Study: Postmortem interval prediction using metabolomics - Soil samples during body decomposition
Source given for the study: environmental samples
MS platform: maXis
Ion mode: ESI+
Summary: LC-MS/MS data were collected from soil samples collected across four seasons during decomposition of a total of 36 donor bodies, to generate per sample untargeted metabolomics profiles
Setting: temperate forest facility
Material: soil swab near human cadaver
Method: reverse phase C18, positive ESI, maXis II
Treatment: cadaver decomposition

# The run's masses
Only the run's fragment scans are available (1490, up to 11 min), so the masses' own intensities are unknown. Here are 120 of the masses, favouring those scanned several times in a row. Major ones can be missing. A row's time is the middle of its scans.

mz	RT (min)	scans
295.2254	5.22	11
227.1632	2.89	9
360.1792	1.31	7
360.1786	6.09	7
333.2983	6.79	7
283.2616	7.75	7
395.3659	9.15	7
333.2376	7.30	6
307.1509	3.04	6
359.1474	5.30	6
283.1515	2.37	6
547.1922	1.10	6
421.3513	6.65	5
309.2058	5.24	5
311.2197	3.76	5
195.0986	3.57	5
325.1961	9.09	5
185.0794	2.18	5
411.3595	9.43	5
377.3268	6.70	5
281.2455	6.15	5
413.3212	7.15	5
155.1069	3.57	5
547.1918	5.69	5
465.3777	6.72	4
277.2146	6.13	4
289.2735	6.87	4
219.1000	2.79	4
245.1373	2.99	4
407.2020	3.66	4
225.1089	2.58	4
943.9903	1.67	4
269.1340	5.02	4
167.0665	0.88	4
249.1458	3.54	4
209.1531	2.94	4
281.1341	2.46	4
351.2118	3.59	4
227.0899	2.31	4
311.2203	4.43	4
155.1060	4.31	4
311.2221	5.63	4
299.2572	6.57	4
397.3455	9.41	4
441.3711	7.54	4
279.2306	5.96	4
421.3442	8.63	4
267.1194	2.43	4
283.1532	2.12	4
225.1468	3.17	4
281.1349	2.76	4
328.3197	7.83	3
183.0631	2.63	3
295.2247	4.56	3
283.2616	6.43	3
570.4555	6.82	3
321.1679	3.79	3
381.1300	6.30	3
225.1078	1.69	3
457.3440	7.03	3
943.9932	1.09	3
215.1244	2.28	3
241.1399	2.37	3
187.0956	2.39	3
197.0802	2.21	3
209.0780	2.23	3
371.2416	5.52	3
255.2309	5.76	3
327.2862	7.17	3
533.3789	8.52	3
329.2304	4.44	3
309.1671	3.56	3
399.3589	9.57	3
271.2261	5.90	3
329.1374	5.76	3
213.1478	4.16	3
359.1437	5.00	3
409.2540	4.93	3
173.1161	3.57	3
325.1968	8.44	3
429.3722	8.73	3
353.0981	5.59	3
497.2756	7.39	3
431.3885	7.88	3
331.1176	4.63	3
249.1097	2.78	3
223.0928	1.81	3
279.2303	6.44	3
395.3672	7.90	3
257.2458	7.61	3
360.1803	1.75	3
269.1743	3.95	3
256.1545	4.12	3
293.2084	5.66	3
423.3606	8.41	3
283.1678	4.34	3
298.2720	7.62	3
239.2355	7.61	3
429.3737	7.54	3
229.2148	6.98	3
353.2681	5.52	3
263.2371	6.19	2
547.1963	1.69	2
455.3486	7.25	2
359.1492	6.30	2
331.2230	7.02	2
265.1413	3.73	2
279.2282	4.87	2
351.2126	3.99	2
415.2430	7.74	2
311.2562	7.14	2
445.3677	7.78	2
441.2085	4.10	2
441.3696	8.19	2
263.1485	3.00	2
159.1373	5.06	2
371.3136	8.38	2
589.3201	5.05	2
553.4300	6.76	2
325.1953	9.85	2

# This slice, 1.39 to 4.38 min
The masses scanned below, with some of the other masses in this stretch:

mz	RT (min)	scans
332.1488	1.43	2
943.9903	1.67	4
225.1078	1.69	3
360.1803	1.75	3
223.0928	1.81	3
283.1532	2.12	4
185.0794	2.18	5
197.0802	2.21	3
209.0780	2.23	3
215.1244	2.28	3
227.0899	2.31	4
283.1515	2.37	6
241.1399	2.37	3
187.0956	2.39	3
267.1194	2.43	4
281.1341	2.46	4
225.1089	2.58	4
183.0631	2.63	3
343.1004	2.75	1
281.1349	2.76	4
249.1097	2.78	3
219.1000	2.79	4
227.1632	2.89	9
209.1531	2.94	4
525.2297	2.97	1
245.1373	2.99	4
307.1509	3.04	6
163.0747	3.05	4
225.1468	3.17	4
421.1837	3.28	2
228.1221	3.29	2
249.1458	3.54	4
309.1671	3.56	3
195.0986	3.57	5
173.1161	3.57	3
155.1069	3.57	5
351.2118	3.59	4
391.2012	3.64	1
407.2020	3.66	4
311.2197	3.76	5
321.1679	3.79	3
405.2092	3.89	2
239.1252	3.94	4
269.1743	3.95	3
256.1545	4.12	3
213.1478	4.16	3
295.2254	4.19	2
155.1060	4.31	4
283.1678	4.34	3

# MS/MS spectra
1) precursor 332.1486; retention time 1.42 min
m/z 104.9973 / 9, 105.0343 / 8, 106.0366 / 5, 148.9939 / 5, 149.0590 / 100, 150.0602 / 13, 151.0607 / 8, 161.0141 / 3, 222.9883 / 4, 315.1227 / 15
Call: [M+NH4]+ of C18H18O5: Diethylene glycol dibenzoate, O=C(OCCOCCOC(=O)c1ccccc1)c1ccccc1.
Annotated peaks: 315.1227 C18H19O5+; 149.0590 C9H9O2+ (*CCOC(=O)c1ccccc1); 105.0343 C7H5O+ benzoyl
Ranked candidates for C18H18O5 [M+NH4]+: Diethylene glycol dibenzoate, O=C(OCCOCCOC(=O)c1ccccc1)c1ccccc1 94%; something else 6%

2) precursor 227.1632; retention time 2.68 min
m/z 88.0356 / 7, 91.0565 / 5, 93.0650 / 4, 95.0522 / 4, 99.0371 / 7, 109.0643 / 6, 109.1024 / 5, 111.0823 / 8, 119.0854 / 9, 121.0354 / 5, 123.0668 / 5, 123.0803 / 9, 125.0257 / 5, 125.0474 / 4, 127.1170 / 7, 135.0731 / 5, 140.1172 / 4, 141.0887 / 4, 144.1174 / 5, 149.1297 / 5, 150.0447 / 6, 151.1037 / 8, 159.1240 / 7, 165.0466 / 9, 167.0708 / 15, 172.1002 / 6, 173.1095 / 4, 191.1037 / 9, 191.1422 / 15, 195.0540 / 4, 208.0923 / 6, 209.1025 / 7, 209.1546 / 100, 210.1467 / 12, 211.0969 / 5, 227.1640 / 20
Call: Composition C13H23O3+; not identified further.
Annotated peaks: 227.1640 C13H23O3+ precursor; 209.1546 C13H21O2+; 191.1422 C13H19O+; 123.0803 C8H11O+; 119.0854 C9H11+; 111.0823 C7H11O+; 109.1024 C8H13+; 109.0643 C7H9O+

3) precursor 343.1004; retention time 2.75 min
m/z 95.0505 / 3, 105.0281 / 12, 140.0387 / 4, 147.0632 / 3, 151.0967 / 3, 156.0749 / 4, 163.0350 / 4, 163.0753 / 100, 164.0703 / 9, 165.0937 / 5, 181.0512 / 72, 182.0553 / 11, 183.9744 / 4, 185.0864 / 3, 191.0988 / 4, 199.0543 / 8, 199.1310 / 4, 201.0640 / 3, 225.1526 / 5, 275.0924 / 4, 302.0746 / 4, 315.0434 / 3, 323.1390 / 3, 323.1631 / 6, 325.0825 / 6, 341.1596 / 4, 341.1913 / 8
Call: C15H19O9+; most likely C15H20O10 as [M+H-H2O]+. No structure assigned. This scan alone may not settle the call.
Annotated peaks: 181.0512 C9H9O4+; 163.0753 C10H11O2+
Ranked candidates for C15H20O10 [M+H-H2O]+: COc1cc(C(=O)OCC2OC(O)C(O)C(O)C2O)cc(OC)c1O 42%; Benzoic acid + 1O, 2MeO, O-Hex, COc1cc(C(=O)OC2OC(CO)C(O)C(O)C2O)cc(OC)c1O 8%; COc1cc(C(=O)OC2C(O)OC(CO)C(O)C2O)cc(OC)c1O 4%; COc1cc(C(=O)OCC(O)C(O)C(O)C(O)C=O)cc(OC)c1O (in silico) 3%; something else 43%

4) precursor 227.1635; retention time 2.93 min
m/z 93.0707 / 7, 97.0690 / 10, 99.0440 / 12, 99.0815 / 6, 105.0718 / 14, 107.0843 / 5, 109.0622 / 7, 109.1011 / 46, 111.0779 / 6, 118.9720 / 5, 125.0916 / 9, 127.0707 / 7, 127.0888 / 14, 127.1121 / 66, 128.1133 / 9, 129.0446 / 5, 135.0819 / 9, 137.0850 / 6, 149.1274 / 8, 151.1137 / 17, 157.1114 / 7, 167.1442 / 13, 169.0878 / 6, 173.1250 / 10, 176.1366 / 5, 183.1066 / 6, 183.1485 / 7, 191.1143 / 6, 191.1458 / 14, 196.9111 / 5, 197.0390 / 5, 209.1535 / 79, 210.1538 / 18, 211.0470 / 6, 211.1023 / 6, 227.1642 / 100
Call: Composition C13H23O3+; not identified further.
Annotated peaks: 227.1642 C13H23O3+ precursor; 209.1535 C13H21O2+; 169.0878 C9H13O3+; 167.1442 C11H19O+; 127.1121 C8H15O+; 109.1011 C8H13+; 107.0843 C8H11+; 99.0815 C6H11O+; 99.0440 C5H7O2+; 93.0707 C7H9+

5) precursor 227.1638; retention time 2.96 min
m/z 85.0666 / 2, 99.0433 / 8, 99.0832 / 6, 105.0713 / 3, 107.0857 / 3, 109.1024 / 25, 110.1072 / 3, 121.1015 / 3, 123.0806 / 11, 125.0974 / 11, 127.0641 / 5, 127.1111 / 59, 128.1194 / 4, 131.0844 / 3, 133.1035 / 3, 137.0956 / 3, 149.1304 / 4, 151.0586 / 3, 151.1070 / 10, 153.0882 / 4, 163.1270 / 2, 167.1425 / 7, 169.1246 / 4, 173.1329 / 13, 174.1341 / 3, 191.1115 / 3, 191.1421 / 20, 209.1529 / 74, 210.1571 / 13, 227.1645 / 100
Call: Composition C13H23O3+; not identified further.
Annotated peaks: 227.1645 C13H23O3+ precursor; 209.1529 C13H21O2+; 191.1421 C13H19O+; 173.1329 C13H17+; 167.1425 C11H19O+; 131.0844 C10H11+; 127.1111 C8H15O+; 125.0974 C8H13O+; 123.0806 C8H11O+; 109.1024 C8H13+; 105.0713 C8H9+; 99.0433 C5H7O2+

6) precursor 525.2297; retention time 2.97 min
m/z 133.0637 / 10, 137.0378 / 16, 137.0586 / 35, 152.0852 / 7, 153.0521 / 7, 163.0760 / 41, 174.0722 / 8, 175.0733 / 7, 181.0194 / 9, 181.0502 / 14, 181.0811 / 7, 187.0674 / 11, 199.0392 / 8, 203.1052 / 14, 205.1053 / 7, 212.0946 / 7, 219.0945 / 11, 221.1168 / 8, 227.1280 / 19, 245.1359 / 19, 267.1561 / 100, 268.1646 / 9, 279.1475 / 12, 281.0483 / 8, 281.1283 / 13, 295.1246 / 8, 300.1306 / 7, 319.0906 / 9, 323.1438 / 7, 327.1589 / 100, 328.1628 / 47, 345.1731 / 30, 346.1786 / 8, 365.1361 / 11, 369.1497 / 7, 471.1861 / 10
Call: Best ion formula, uncertain: C26H37O11+.
Annotated peaks: 471.1861 C22H31O11+; 327.1589 C20H23O4+; 281.0483 C9H13O10+; 267.1561 C15H23O4+; 245.1359 C12H21O5+; 227.1280 C12H19O4+; 221.1168 C13H17O3+; 205.1053 C9H17O5+; 203.1052 C13H15O2+; 199.0392 C12H7O3+; 181.0502 C9H9O4+; 175.0733 C11H11O2+; 163.0760 C10H11O2+; 137.0586 C8H9O2+; 133.0637 C9H9O+
Ranked candidates for C26H36O11 [M+H]+: Secoisolariciresinol monoglucoside, COc1cc(CC(CO)C(COC2OC(CO)C(O)C(O)C2O)Cc2ccc(O)c(OC)c2)ccc1O 18%; COc1cc(CC(CO)C(CO)Cc2ccc(OC3OC(CO)C(O)C(O)C3O)c(OC)c2)ccc1O 6%; something else 76%

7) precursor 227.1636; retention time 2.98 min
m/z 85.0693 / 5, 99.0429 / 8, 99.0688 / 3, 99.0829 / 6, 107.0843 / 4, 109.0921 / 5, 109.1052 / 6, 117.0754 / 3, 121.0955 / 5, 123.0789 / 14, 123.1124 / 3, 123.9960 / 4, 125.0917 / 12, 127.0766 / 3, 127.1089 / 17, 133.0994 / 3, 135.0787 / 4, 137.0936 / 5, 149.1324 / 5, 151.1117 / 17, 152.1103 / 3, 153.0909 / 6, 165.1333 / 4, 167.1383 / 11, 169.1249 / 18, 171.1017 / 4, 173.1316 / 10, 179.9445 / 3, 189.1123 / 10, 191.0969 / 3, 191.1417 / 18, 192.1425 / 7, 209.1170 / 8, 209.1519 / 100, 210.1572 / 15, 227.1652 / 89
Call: C13H23O3+; most likely C13H22O3 as [M+H]+. No structure assigned.
Annotated peaks: 227.1652 C13H23O3+ precursor; 209.1519 C13H21O2+; 191.1417 C13H19O+; 173.1316 C13H17+; 153.0909 C9H13O2+; 151.1117 C10H15O+; 149.1324 C11H17+; 123.0789 C8H11O+; 99.0429 C5H7O2+

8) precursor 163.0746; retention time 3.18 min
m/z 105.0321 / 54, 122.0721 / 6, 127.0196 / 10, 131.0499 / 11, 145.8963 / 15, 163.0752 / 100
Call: Composition C10H11O2+; not identified further. May be an in-source fragment.
Annotated peaks: 163.0752 C10H11O2+ precursor; 131.0499 C9H7O+; 105.0321 C7H5O+

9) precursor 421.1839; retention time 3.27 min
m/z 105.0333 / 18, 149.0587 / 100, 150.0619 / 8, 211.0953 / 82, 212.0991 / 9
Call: Composition C22H29O8+; not identified further.
Annotated peaks: 211.0953 C11H15O4+; 149.0587 C9H9O2+; 105.0333 C7H5O+

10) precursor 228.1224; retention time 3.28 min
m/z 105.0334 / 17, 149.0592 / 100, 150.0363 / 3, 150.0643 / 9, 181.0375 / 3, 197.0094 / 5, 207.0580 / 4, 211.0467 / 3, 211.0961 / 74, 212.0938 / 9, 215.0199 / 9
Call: [M+NH4]+ of C11H14O4, probably 2-(2-Hydroxyethoxy)ethyl benzoate, O=C(OCCOCCO)c1ccccc1. This scan alone may not settle the call.
Annotated peaks: 212.0938 C10H14NO4+; 211.0961 C11H15O4+; 149.0592 C9H9O2+ (*CCOC(=O)c1ccccc1); 105.0334 C7H5O+ benzoyl
Ranked candidates for C11H14O4 [M+NH4]+: 2-(2-Hydroxyethoxy)ethyl benzoate, O=C(OCCOCCO)c1ccccc1 71%; something else 29%

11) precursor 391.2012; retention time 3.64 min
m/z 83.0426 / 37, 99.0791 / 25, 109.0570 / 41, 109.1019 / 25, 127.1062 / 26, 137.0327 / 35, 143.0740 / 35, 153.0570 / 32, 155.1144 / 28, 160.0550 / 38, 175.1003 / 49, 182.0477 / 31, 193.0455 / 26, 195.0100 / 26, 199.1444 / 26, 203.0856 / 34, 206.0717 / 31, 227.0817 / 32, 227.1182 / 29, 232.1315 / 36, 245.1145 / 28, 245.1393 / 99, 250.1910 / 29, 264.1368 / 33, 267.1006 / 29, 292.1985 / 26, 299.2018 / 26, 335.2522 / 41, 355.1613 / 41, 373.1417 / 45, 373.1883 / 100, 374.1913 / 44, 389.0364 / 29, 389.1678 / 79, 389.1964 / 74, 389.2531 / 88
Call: By mass alone: 109.1019 C8H13+.

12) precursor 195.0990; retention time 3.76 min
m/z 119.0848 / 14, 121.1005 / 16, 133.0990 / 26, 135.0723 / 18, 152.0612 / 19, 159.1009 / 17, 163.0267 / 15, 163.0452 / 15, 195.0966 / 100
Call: C9H16NaO3+; most likely C9H16O3 as [M+Na]+. No structure assigned. Another ion of the same compound would help confirm this.
Annotated peaks: 159.1009 C8H15O3+

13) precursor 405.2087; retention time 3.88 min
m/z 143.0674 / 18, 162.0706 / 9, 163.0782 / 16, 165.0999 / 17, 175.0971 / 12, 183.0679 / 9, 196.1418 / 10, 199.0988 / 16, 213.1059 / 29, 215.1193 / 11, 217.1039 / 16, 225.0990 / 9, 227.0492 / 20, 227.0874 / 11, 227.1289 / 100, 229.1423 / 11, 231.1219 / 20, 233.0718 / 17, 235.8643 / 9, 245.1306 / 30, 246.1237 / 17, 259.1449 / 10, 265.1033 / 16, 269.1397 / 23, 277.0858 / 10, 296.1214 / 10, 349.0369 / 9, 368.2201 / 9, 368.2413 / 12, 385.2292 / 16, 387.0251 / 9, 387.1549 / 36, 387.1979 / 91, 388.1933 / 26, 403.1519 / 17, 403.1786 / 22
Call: Mass differences fit H2O to 387.1979.

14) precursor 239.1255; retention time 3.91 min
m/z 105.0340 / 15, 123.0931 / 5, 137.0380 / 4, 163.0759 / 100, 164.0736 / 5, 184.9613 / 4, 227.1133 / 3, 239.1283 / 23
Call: C13H19O4+; most likely C13H18O4 as [M+H]+. No structure assigned.
Annotated peaks: 239.1283 C13H19O4+ precursor; 163.0759 C10H11O2+; 105.0340 C7H5O+

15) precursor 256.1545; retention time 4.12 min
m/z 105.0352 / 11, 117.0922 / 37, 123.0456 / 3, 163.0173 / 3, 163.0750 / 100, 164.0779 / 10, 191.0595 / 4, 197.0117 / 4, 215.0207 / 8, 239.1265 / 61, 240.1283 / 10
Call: C13H22NO4+; most likely C13H18O4 as [M+NH4]+. No structure assigned. Likely class: Benzene and substituted derivatives.
Annotated peaks: 239.1265 C13H19O4+; 163.0750 C10H11O2+; 117.0922 C6H13O2+; 105.0352 C7H5O+

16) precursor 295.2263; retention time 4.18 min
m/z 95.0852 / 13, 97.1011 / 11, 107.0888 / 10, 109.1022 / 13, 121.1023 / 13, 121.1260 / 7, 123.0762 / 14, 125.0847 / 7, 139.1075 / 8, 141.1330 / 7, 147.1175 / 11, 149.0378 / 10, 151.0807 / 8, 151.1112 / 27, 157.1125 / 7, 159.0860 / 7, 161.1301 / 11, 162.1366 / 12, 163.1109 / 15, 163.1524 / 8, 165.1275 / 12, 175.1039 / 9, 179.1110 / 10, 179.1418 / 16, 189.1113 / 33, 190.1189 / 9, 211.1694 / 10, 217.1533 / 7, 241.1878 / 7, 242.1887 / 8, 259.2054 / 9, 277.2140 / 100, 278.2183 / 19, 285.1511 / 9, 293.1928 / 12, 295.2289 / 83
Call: Composition C18H31O3+; not identified further.
Annotated peaks: 295.2289 C18H31O3+ precursor; 277.2140 C18H29O2+; 259.2054 C18H27O+; 211.1694 C13H23O2+; 179.1418 C12H19O+; 165.1275 C11H17O+; 163.1109 C11H15O+; 151.1112 C10H15O+; 147.1175 C11H15+; 121.1023 C9H13+; 109.1022 C8H13+; 97.1011 C7H13+; 95.0852 C7H11+

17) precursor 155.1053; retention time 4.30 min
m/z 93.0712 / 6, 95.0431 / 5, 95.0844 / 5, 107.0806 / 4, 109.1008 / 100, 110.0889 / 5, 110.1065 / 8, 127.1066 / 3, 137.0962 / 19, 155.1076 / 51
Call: C9H15O2+; most likely C9H14O2 as [M+H]+. No structure assigned.
Annotated peaks: 155.1076 C9H15O2+ precursor; 137.0962 C9H13O+; 109.1008 C8H13+; 95.0844 C7H11+; 93.0712 C7H9+
Ranked candidates for C9H14O2 [M+H]+: 2-nonen-4-olide, CCCCCC1C=CC(=O)O1 43%; 2-butan-2-yl-2,3-dihydropyran-6-one, CCC(C)C1CC=CC(=O)O1 5%; 2-butyl-3-methyl-2H-furan-5-one, CCCCC1OC(=O)C=C1C 3%; something else 49%

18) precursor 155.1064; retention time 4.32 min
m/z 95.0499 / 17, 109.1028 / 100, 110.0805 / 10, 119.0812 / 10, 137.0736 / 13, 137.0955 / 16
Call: C9H15O2+; most likely C9H14O2 as [M+H]+. No structure assigned.
Annotated peaks: 137.0955 C9H13O+; 109.1028 C8H13+; 95.0499 C6H7O+
Ranked candidates for C9H14O2 [M+H]+: 2-nonen-4-olide, CCCCCC1C=CC(=O)O1 43%; 2-butan-2-yl-2,3-dihydropyran-6-one, CCC(C)C1CC=CC(=O)O1 5%; 2-butyl-3-methyl-2H-furan-5-one, CCCCC1OC(=O)C=C1C 3%; something else 49%

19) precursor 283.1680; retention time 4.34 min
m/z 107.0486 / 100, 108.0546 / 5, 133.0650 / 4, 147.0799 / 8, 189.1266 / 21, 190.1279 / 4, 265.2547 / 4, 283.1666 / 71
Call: Composition C19H23O2+; not identified further.
Annotated peaks: 283.1666 C19H23O2+ precursor; 189.1266 C13H17O+; 147.0799 C10H11O+; 133.0650 C9H9O+; 107.0486 C7H7O+
Ranked candidates for C19H24O3 [M+H-H2O]+: Centrolobol, Oc1ccc(CCCCC(O)CCc2ccc(O)cc2)cc1 10%; something else 90%

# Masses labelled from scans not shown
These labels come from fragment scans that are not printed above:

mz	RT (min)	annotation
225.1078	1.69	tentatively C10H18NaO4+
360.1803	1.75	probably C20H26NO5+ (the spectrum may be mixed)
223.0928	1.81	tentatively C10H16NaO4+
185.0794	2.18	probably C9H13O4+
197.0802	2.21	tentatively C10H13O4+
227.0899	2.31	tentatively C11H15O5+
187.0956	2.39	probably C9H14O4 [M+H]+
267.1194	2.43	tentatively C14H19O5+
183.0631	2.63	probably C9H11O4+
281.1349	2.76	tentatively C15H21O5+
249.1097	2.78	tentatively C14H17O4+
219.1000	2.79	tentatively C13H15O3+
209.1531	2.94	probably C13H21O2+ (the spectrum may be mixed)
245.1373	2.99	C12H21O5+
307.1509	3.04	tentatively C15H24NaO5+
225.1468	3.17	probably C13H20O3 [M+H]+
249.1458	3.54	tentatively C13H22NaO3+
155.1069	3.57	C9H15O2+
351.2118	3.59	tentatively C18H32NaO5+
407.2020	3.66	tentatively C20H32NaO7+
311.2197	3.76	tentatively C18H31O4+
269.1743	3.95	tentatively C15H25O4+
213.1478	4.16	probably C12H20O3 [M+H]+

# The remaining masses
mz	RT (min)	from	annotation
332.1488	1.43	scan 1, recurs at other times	Diethylene glycol dibenzoate, C18H18O5 [M+NH4]+, usually a lab contaminant (perhaps background, or a peak's tail)
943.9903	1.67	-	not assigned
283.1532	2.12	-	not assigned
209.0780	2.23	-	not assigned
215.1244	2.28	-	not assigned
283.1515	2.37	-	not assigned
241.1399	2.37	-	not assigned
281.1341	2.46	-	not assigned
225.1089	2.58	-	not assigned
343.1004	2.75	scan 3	probably C15H20O10 [M+H-H2O]+
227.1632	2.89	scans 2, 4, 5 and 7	probably C13H22O3 [M+H]+
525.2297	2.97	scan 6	tentatively C26H37O11+
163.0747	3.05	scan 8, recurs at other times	C10H11O2+ (perhaps background, or a peak's tail)
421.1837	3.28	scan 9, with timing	probably [2M+H]+ of the molecule that gives 228.1221 (likely 2-(2-Hydroxyethoxy)ethyl benzoate), usually a lab contaminant
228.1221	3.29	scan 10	likely 2-(2-Hydroxyethoxy)ethyl benzoate, C11H14O4 [M+NH4]+, usually a lab contaminant
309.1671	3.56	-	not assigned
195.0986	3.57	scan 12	probably C9H16O3 [M+Na]+
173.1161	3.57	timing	probably [M+H]+ of the molecule that gives 195.0986 (C9H16O3)
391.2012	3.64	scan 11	not assigned
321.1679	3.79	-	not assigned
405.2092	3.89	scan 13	not assigned
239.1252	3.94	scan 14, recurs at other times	probably C13H18O4 [M+H]+ (perhaps background, or a peak's tail)
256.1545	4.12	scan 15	probably C13H18O4 [M+NH4]+
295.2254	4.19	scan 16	C18H31O3+
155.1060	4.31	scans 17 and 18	probably C9H14O2 [M+H]+
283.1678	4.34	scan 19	C19H23O2+

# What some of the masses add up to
- At 3.29 min, 2 masses probably come from one molecule, likely 2-(2-Hydroxyethoxy)ethyl benzoate (C11H14O4), usually a lab contaminant: 228.1221 [M+NH4]+ and 421.1837 [2M+H]+.
- At 3.57 min, 2 masses probably come from one molecule, C9H16O3: 195.0986 [M+Na]+ and 173.1161 [M+H]+.